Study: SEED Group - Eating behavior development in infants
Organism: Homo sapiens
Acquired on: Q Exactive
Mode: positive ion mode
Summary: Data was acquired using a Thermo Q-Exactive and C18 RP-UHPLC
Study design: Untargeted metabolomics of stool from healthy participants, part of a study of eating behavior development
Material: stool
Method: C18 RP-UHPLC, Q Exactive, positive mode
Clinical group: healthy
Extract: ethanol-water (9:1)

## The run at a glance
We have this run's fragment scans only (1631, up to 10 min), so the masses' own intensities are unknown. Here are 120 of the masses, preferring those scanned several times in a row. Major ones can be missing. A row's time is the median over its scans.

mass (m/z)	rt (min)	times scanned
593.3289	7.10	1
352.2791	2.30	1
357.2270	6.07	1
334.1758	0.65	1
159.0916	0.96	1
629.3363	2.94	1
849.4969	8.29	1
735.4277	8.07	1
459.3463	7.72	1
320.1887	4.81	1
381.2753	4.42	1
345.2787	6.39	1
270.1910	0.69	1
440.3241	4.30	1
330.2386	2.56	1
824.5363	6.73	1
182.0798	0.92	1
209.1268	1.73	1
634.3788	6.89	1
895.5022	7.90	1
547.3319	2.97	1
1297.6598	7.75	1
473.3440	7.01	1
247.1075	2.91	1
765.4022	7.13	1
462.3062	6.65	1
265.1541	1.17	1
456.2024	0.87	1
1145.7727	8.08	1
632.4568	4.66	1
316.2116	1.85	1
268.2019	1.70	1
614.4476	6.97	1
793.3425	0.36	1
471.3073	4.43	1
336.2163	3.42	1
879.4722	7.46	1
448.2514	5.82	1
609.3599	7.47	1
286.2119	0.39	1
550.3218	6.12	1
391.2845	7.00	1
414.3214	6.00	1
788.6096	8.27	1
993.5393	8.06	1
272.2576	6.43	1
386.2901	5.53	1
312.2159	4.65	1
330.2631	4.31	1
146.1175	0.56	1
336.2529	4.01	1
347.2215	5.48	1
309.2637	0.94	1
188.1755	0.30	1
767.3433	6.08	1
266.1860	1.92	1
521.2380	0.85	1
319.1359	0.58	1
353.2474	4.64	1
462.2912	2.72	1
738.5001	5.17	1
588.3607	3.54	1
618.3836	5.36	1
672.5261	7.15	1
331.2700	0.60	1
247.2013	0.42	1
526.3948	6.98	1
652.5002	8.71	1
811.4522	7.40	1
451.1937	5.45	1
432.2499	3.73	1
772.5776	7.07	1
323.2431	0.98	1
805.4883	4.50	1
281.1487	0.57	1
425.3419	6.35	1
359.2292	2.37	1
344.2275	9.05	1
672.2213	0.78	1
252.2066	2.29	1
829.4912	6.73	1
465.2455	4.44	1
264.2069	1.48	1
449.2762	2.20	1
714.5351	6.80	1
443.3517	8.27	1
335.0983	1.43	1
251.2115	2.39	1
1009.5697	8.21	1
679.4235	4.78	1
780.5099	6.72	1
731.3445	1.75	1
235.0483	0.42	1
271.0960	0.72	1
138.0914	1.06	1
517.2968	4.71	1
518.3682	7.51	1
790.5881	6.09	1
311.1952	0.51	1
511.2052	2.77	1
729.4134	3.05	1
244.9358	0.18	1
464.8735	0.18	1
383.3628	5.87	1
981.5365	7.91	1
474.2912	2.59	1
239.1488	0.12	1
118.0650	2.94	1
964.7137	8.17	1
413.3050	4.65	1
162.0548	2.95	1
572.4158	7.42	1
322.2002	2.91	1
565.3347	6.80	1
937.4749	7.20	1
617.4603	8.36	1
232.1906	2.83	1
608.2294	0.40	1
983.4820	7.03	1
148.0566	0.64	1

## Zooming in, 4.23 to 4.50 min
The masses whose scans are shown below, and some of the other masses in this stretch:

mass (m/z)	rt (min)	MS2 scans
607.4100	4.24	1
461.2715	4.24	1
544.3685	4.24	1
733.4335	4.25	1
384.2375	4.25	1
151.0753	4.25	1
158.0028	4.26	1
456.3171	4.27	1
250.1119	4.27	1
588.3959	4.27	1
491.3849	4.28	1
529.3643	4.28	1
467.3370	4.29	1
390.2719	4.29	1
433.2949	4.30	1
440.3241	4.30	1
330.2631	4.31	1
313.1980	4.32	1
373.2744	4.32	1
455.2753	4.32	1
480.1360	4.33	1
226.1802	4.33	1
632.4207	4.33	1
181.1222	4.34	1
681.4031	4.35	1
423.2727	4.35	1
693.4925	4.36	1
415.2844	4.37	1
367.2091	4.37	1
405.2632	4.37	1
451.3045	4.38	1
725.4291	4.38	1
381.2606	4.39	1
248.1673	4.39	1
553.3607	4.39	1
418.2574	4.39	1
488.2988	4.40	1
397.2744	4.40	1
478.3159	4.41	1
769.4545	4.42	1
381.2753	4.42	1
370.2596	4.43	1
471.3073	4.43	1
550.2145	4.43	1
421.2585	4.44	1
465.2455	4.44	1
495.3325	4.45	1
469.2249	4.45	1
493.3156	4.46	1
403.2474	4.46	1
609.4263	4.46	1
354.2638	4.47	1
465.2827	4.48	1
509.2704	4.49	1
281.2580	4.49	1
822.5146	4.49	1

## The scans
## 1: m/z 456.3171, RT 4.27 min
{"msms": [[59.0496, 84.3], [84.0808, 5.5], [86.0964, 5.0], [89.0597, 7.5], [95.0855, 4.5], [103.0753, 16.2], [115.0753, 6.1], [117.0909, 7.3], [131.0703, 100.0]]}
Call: Ion C21H46NO9+, likely [M+NH4]+ of C21H42O9; structure open. A better scan would help confirm this.
Peaks:
  m/z 59.0496 C3H7O+
  m/z 89.0597 C4H9O2+
  m/z 95.0855 C7H11+
  m/z 103.0753 C5H11O2+
  m/z 115.0753 C6H11O2+
  m/z 117.0909 C6H13O2+
  m/z 131.0703 C6H11O3+
Chance of each structure for C21H42O9 [M+NH4]+:
  CC(O)COC(C)COC(C)COC(C)COC(C)COC(C)COCCC(=O)O 8%
  CC(O)COC(C)COC(C)COC(C)COC(C)COC(C)COC(C)C(=O)O (in silico) 5%
  other 87%

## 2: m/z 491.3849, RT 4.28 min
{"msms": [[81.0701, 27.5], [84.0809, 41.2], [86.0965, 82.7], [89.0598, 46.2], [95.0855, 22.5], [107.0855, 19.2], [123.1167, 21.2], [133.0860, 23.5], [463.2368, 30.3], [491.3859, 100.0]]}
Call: Tentative composition C29H51N2O4+.
Peaks:
  m/z 81.0701 C6H9+
  m/z 84.0809 C5H10N+
  m/z 86.0965 C5H12N+
  m/z 95.0855 C7H11+
  m/z 107.0855 C8H11+
  m/z 123.1167 C9H15+
  m/z 491.3859 C29H51N2O4+ precursor

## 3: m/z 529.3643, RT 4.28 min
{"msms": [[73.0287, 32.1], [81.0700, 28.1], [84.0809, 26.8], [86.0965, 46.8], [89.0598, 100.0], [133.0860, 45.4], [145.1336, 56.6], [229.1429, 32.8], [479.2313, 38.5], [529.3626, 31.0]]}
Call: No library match. No formula scored well. Small ions: 145.1336 C7H17N2O+, 89.0598 C4H9O2+, 86.0965 C5H12N+, 84.0809 C5H10N+, 81.0700 C6H9+, 73.0287 C3H5O2+. Commonly read as 89.0598 (polyethylene glycol unit), 86.0965 (leucine or isoleucine immonium), 84.0809 (lysine or pipecolate immonium), though other structures fit.

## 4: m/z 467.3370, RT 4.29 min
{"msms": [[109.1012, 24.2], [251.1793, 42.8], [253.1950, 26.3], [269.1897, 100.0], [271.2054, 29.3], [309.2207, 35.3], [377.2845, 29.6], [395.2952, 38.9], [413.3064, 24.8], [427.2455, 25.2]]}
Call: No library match. Tentative formulas, best first: C28H43N4O2+, score 0.12. Neutral losses: 3 H2O to 413.3064. Small ions: 109.1012 C8H13+.

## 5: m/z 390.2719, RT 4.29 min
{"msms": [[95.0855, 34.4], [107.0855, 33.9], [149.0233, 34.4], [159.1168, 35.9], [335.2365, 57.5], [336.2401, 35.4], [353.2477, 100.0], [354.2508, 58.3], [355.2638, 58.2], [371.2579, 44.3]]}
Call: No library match. No formula scored well. Neutral losses: 2 H2O to 354.2508, 3 H2O to 336.2401. Small ions: 159.1168 C12H15+, 107.0855 C8H11+, 95.0855 C7H11+.

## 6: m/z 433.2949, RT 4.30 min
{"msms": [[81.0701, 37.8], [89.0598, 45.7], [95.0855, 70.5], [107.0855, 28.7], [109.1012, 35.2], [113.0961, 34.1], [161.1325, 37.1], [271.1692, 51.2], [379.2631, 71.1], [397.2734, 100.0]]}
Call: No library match. No formula scored well. Neutral losses: 2 H2O to 397.2734, 3 H2O to 379.2631. Small ions: 161.1325 C12H17+, 109.1012 C8H13+, 107.0855 C8H11+, 95.0855 C7H11+, 89.0598 C4H9O2+, 81.0701 C6H9+. Commonly read as 89.0598 (polyethylene glycol unit), though other structures fit.

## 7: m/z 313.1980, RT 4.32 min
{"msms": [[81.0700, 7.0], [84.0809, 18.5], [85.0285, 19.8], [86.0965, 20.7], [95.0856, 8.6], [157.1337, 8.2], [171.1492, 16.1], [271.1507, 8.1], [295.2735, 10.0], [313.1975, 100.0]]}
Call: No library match. No formula scored well. Neutral losses: C3H6 to 271.1507. Small ions: 95.0856 C7H11+, 86.0965 C5H12N+, 85.0285 C4H5O2+, 84.0809 C5H10N+, 81.0700 C6H9+. Commonly read as 86.0965 (leucine or isoleucine immonium), 84.0809 (lysine or pipecolate immonium), though other structures fit.

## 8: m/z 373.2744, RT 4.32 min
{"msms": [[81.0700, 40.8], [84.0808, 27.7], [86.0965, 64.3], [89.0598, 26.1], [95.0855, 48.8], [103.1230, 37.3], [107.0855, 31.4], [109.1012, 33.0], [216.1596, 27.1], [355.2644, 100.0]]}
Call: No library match. No formula scored well. Neutral losses: H2O to 355.2644. Small ions: 109.1012 C8H13+, 107.0855 C8H11+, 103.1230 C5H15N2+, 95.0855 C7H11+, 89.0598 C4H9O2+, 86.0965 C5H12N+, 84.0808 C5H10N+, 81.0700 C6H9+. Commonly read as 89.0598 (polyethylene glycol unit), 86.0965 (leucine or isoleucine immonium), 84.0808 (lysine or pipecolate immonium), though other structures fit.

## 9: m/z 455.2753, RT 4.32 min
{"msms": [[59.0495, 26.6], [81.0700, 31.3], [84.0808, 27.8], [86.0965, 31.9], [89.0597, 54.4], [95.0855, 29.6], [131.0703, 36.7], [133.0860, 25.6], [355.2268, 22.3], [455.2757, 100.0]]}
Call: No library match. Tentative formulas, best first: C23H39N2O7+, score 0.30. Small ions: 95.0855 C7H11+, 89.0597 C4H9O2+, 86.0965 C5H12N+, 84.0808 C5H10N+, 81.0700 C6H9+, 59.0495 C3H7O+. Commonly read as 89.0597 (polyethylene glycol unit), 86.0965 (leucine or isoleucine immonium), 84.0808 (lysine or pipecolate immonium), though other structures fit.

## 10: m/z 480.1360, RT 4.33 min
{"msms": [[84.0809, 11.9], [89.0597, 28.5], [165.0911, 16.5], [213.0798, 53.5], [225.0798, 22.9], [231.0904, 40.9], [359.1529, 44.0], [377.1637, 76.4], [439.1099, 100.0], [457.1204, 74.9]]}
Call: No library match. No formula scored well. Small ions: 89.0597 C4H9O2+, 84.0809 C5H10N+. Commonly read as 89.0597 (polyethylene glycol unit), though other structures fit.

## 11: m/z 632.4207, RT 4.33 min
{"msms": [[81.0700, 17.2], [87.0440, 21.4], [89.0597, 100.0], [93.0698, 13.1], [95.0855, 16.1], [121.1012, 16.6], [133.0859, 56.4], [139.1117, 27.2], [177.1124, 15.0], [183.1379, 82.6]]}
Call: Ion C29H62NO13+, likely [M+NH4]+ of C29H58O13; structure open.
Peaks:
  m/z 81.0700 C6H9+
  m/z 87.0440 C4H7O2+
  m/z 89.0597 C4H9O2+
  m/z 93.0698 C7H9+
  m/z 95.0855 C7H11+
  m/z 139.1117 C9H15O+
  m/z 177.1124 C8H17O4+
  m/z 183.1379 C11H19O2+

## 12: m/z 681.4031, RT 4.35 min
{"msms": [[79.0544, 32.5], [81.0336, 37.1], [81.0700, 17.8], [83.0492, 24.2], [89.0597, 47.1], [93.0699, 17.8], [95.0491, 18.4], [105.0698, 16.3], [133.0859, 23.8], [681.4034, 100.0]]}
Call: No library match. No formula scored well. Small ions: 105.0698 C8H9+, 93.0699 C7H9+, 89.0597 C4H9O2+, 83.0492 C5H7O+, 81.0700 C6H9+, 81.0336 C5H5O+, 79.0544 C6H7+. Commonly read as 89.0597 (polyethylene glycol unit), though other structures fit.

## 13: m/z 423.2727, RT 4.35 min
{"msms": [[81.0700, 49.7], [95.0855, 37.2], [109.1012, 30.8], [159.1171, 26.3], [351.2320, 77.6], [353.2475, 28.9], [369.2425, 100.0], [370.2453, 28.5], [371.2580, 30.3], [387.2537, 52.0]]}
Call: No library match. No formula scored well. Neutral losses: 2 H2O to 387.2537, 3 H2O to 369.2425. Small ions: 159.1171 C12H15+, 109.1012 C8H13+, 95.0855 C7H11+, 81.0700 C6H9+.

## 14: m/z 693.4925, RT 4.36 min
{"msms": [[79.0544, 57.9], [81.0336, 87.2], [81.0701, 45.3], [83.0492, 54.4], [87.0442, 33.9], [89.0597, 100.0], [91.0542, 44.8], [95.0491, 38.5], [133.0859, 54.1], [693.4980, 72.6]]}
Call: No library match. No formula scored well. Small ions: 91.0542 C7H7+, 89.0597 C4H9O2+, 87.0442 C4H7O2+, 83.0492 C5H7O+, 81.0701 C6H9+, 81.0336 C5H5O+, 79.0544 C6H7+. Commonly read as 91.0542 (benzyl or tropylium), 89.0597 (polyethylene glycol unit), though other structures fit.

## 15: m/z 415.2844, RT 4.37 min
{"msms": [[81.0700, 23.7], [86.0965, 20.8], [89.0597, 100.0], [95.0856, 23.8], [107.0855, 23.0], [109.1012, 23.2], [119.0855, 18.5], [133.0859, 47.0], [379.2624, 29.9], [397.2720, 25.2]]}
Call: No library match. No formula scored well. Neutral losses: 2 H2O to 379.2624. Small ions: 119.0855 C9H11+, 109.1012 C8H13+, 107.0855 C8H11+, 95.0856 C7H11+, 89.0597 C4H9O2+, 86.0965 C5H12N+, 81.0700 C6H9+. Commonly read as 89.0597 (polyethylene glycol unit), 86.0965 (leucine or isoleucine immonium), though other structures fit.

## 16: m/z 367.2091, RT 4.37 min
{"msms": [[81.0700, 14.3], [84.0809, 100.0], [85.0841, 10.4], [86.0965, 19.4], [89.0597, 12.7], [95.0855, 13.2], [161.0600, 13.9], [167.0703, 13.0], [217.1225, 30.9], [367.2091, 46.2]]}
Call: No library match. No formula scored well. Small ions: 95.0855 C7H11+, 89.0597 C4H9O2+, 86.0965 C5H12N+, 84.0809 C5H10N+, 81.0700 C6H9+. Commonly read as 86.0965 (leucine or isoleucine immonium), 84.0809 (lysine or pipecolate immonium), though other structures fit.

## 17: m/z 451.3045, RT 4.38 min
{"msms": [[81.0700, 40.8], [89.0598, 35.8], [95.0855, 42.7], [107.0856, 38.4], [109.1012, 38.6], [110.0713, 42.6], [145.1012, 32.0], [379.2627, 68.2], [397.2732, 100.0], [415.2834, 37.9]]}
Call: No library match. No formula scored well. Neutral losses: 2 H2O to 415.2834, 3 H2O to 397.2732. Small ions: 145.1012 C11H13+, 109.1012 C8H13+, 107.0856 C8H11+, 95.0855 C7H11+, 89.0598 C4H9O2+, 81.0700 C6H9+. Commonly read as 89.0598 (polyethylene glycol unit), though other structures fit.

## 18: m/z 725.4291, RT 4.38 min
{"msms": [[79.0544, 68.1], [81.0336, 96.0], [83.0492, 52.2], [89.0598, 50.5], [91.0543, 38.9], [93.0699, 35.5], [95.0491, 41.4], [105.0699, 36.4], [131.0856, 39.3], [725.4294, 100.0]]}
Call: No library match. No formula scored well. Small ions: 131.0856 C10H11+, 105.0699 C8H9+, 93.0699 C7H9+, 91.0543 C7H7+, 89.0598 C4H9O2+, 83.0492 C5H7O+, 81.0336 C5H5O+, 79.0544 C6H7+. Commonly read as 91.0543 (benzyl or tropylium), 89.0598 (polyethylene glycol unit), though other structures fit.

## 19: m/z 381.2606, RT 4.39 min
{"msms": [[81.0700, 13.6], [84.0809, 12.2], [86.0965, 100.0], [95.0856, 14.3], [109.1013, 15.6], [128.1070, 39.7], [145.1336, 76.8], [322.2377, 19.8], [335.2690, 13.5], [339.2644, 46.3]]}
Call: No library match. No formula scored well. Small ions: 109.1013 C8H13+, 95.0856 C7H11+, 86.0965 C5H12N+, 84.0809 C5H10N+, 81.0700 C6H9+. Commonly read as 86.0965 (leucine or isoleucine immonium), though other structures fit.

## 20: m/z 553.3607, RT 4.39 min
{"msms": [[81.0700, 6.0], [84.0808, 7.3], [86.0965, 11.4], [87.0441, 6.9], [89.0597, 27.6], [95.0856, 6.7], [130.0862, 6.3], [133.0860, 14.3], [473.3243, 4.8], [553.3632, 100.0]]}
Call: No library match. Tentative formulas, best first: C26H54N2O8P+, score 0.08. Small ions: 95.0856 C7H11+, 89.0597 C4H9O2+, 87.0441 C4H7O2+, 86.0965 C5H12N+, 84.0808 C5H10N+, 81.0700 C6H9+. Commonly read as 89.0597 (polyethylene glycol unit), 86.0965 (leucine or isoleucine immonium), 84.0808 (lysine or pipecolate immonium), though other structures fit.

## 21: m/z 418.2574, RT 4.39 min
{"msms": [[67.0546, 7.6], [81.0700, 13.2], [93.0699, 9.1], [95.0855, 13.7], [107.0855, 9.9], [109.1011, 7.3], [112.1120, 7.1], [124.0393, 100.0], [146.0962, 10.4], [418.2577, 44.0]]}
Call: Ion C24H36NO5+, likely [M+H]+ of C24H35NO5; structure open. A better scan would help confirm this.
Peaks:
  m/z 67.0546 C5H7+
  m/z 81.0700 C6H9+
  m/z 93.0699 C7H9+
  m/z 95.0855 C7H11+
  m/z 107.0855 C8H11+
  m/z 109.1011 C8H13+
  m/z 112.1120 C7H14N+
  m/z 124.0393 C6H6NO2+
  m/z 146.0962 C10H12N+
  m/z 418.2577 C24H36NO5+ precursor

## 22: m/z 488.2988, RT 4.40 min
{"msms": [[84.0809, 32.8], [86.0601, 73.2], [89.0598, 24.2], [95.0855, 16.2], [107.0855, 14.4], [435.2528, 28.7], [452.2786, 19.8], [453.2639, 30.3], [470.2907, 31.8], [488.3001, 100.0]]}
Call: Tentative composition C28H42NO6+.
Peaks:
  m/z 84.0809 C5H10N+
  m/z 86.0601 C4H8NO+
  m/z 95.0855 C7H11+
  m/z 107.0855 C8H11+
  m/z 435.2528 C28H35O4+ (2 H2O + NH3 lost)
  m/z 452.2786 C28H38NO4+ (2 H2O lost)
  m/z 453.2639 C28H37O5+ (H2O + NH3 lost)
  m/z 470.2907 C28H40NO5+ (H2O lost)
  m/z 488.3001 C28H42NO6+ precursor

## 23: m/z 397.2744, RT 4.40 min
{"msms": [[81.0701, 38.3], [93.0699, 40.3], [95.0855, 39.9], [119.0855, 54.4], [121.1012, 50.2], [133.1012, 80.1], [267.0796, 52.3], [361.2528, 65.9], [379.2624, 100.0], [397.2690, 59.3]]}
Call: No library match. No formula scored well. Neutral losses: 2 H2O to 361.2528. Small ions: 119.0855 C9H11+, 95.0855 C7H11+, 93.0699 C7H9+, 81.0701 C6H9+.

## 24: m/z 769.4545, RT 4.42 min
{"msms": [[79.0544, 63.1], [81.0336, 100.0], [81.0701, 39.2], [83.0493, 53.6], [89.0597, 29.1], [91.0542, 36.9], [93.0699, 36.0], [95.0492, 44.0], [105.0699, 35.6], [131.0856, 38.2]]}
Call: Tentative composition C35H70NaO16+. Another ion of the same compound would help confirm this.
Peaks:
  m/z 79.0544 C6H7+
  m/z 81.0336 C5H5O+
  m/z 81.0701 C6H9+
  m/z 83.0493 C5H7O+
  m/z 89.0597 C4H9O2+
  m/z 91.0542 C7H7+
  m/z 93.0699 C7H9+
  m/z 95.0492 C6H7O+
  m/z 105.0699 C8H9+
  m/z 131.0856 C10H11+

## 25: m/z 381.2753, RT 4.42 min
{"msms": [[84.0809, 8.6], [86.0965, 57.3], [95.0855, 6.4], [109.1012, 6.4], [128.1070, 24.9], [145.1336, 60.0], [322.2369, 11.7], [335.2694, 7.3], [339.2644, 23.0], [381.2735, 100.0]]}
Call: Formula only (level 4): C21H36N2O4, [M+H]+.
Peaks:
  m/z 84.0809 C5H10N+
  m/z 86.0965 C5H12N+
  m/z 95.0855 C7H11+
  m/z 109.1012 C8H13+
  m/z 128.1070 C7H14NO+
  m/z 145.1336 C7H17N2O+
  m/z 322.2369 C19H32NO3+ (C2H5NO lost)
  m/z 335.2694 C20H35N2O2+ (CH2O2 lost)
  m/z 339.2644 C19H35N2O3+ (C2H2O lost)
  m/z 381.2735 C21H37N2O4+ precursor

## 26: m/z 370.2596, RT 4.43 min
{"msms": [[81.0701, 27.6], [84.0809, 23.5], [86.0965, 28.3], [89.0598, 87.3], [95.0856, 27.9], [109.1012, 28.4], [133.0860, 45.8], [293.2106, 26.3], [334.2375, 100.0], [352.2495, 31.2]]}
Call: Ion formula C20H36NO5+; adduct and structure open.
Peaks:
  m/z 81.0701 C6H9+
  m/z 84.0809 C5H10N+
  m/z 86.0965 C5H12N+
  m/z 95.0856 C7H11+
  m/z 109.1012 C8H13+
  m/z 293.2106 C18H29O3+ (C2H7NO2 lost)
  m/z 334.2375 C20H32NO3+ (2 H2O lost)
  m/z 352.2495 C20H34NO4+ (H2O lost)
Chance of each structure for C20H32O5 [M+NH4]+:
  Thromboxane A2, CCCCCC(O)C=CC1OC2CC(O2)C1CC=CCCCC(=O)O 12%
  other 88%

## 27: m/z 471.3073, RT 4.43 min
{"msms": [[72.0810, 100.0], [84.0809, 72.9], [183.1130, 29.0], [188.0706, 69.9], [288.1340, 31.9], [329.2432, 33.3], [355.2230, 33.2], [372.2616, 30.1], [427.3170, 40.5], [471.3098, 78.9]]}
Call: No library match. No formula scored well. Neutral losses: CO2 to 427.3170. Small ions: 84.0809 C5H10N+, 72.0810 C4H10N+. Commonly read as 84.0809 (lysine or pipecolate immonium), though other structures fit.

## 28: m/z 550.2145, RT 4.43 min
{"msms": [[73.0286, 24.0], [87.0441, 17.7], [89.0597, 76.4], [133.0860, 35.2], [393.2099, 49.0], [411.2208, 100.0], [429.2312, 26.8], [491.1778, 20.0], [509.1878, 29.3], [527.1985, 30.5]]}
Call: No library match. No formula scored well. Small ions: 89.0597 C4H9O2+, 87.0441 C4H7O2+, 73.0286 C3H5O2+. Commonly read as 89.0597 (polyethylene glycol unit), though other structures fit.

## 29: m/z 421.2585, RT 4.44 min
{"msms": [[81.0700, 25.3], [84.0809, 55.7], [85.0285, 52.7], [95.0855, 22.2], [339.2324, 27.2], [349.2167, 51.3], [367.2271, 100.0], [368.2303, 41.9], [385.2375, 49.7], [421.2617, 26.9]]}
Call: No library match. Tentative formulas, best first: C25H33N4O2+, score 0.13. Neutral losses: 2 H2O to 385.2375, 3 H2O to 367.2271. Small ions: 95.0855 C7H11+, 85.0285 C4H5O2+, 84.0809 C5H10N+, 81.0700 C6H9+. Commonly read as 84.0809 (lysine or pipecolate immonium), though other structures fit.

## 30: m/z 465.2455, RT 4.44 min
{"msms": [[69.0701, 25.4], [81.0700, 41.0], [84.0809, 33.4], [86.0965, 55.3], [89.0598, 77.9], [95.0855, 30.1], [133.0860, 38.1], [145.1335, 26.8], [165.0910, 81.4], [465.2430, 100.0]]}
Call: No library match. Tentative formulas, best first: C20H37N2O10+, score 0.09. Small ions: 95.0855 C7H11+, 89.0598 C4H9O2+, 86.0965 C5H12N+, 84.0809 C5H10N+, 81.0700 C6H9+, 69.0701 C5H9+. Commonly read as 89.0598 (polyethylene glycol unit), 86.0965 (leucine or isoleucine immonium), 84.0809 (lysine or pipecolate immonium), though other structures fit.

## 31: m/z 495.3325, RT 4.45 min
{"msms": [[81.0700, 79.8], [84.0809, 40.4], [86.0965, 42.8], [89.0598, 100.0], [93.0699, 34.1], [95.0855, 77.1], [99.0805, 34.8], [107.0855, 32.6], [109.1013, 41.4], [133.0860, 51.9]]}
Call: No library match. No formula scored well. Small ions: 109.1013 C8H13+, 107.0855 C8H11+, 99.0805 C6H11O+, 95.0855 C7H11+, 93.0699 C7H9+, 89.0598 C4H9O2+, 86.0965 C5H12N+, 84.0809 C5H10N+, 81.0700 C6H9+. Commonly read as 89.0598 (polyethylene glycol unit), 86.0965 (leucine or isoleucine immonium), 84.0809 (lysine or pipecolate immonium), though other structures fit.

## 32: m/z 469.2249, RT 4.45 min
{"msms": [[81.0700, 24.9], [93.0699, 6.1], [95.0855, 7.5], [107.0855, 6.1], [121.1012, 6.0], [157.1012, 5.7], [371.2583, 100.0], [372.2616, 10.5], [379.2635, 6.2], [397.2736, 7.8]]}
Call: Tentative composition C24H37O7S+.
Peaks:
  m/z 81.0700 C6H9+
  m/z 93.0699 C7H9+
  m/z 95.0855 C7H11+
  m/z 107.0855 C8H11+
  m/z 157.1012 C12H13+
  m/z 371.2583 C24H35O3+ (H2O4S lost)
Chance of each structure for C24H36O7S [M+H]+:
  CC(CCC(=O)O)C1CCC2C3C(=O)C=C4CC(OS(=O)(=O)O)CCC4(C)C3CCC12C (in silico) 10%
  other 90%

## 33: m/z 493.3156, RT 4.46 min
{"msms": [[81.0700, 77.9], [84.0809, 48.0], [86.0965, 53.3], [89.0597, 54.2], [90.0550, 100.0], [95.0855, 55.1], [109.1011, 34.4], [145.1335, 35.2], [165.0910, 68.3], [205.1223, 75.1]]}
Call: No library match. No formula scored well. Small ions: 109.1011 C8H13+, 95.0855 C7H11+, 90.0550 C3H8NO2+, 89.0597 C4H9O2+, 86.0965 C5H12N+, 84.0809 C5H10N+, 81.0700 C6H9+. Commonly read as 89.0597 (polyethylene glycol unit), 86.0965 (leucine or isoleucine immonium), 84.0809 (lysine or pipecolate immonium), though other structures fit.

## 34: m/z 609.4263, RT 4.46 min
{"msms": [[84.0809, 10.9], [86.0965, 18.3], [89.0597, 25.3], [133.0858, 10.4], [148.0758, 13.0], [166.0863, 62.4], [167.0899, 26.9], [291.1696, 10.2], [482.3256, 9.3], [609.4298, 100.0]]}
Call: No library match. No formula scored well. Small ions: 89.0597 C4H9O2+, 86.0965 C5H12N+, 84.0809 C5H10N+. Commonly read as 89.0597 (polyethylene glycol unit), 86.0965 (leucine or isoleucine immonium), 84.0809 (lysine or pipecolate immonium), though other structures fit.

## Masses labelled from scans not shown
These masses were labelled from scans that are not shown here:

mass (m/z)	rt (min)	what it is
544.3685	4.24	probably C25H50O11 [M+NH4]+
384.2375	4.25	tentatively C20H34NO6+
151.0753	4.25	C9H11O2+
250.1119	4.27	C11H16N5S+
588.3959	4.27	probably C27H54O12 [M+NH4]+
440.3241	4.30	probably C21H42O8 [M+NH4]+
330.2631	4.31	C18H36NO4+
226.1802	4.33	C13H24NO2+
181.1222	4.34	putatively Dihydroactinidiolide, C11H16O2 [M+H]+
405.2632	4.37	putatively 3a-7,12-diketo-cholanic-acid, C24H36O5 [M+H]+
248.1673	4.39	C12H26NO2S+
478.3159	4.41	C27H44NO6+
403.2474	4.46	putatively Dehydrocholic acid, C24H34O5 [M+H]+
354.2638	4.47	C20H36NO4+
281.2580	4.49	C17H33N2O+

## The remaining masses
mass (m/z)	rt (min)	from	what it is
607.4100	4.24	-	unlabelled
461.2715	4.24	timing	probably [M+Na]+ of the molecule that gives 456.3171 (C21H42O9)
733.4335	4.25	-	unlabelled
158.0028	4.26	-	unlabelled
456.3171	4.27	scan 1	probably C21H42O9 [M+NH4]+
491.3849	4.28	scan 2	tentatively C29H51N2O4+
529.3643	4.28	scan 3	unlabelled
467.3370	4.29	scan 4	unlabelled
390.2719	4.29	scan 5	unlabelled
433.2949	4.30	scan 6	unlabelled
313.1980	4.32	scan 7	unlabelled
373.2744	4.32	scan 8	unlabelled
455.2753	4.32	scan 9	unlabelled
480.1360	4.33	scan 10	unlabelled
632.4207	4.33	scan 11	probably C29H58O13 [M+NH4]+
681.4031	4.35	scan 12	unlabelled
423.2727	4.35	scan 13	unlabelled
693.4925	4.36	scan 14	unlabelled
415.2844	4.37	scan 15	unlabelled
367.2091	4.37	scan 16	unlabelled
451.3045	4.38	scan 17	unlabelled
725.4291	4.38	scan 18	unlabelled
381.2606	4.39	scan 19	unlabelled
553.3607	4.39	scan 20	unlabelled
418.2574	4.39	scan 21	probably C24H35NO5 [M+H]+
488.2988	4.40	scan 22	tentatively C28H42NO6+
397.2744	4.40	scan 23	unlabelled
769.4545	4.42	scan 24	tentatively C35H70NaO16+
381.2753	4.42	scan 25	probably C21H36N2O4 [M+H]+
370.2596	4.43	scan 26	C20H36NO5+
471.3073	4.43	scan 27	unlabelled
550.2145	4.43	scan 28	unlabelled
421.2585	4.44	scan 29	unlabelled
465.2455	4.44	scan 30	unlabelled
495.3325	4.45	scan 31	unlabelled
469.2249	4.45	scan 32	tentatively C24H37O7S+
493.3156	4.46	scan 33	unlabelled
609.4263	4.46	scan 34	unlabelled
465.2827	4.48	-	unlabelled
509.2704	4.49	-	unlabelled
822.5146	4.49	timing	probably [2M+NH4]+ of the molecule that gives 403.2474 (putatively Dehydrocholic acid)

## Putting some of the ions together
- At 4.27 min, 2 masses probably come from one molecule, C21H42O9: 456.3171 [M+NH4]+ and 461.2715 [M+Na]+.
- At 4.46 min, 2 masses probably come from one molecule, putatively Dehydrocholic acid (C24H34O5): 403.2474 [M+H]+ and 822.5146 [2M+NH4]+.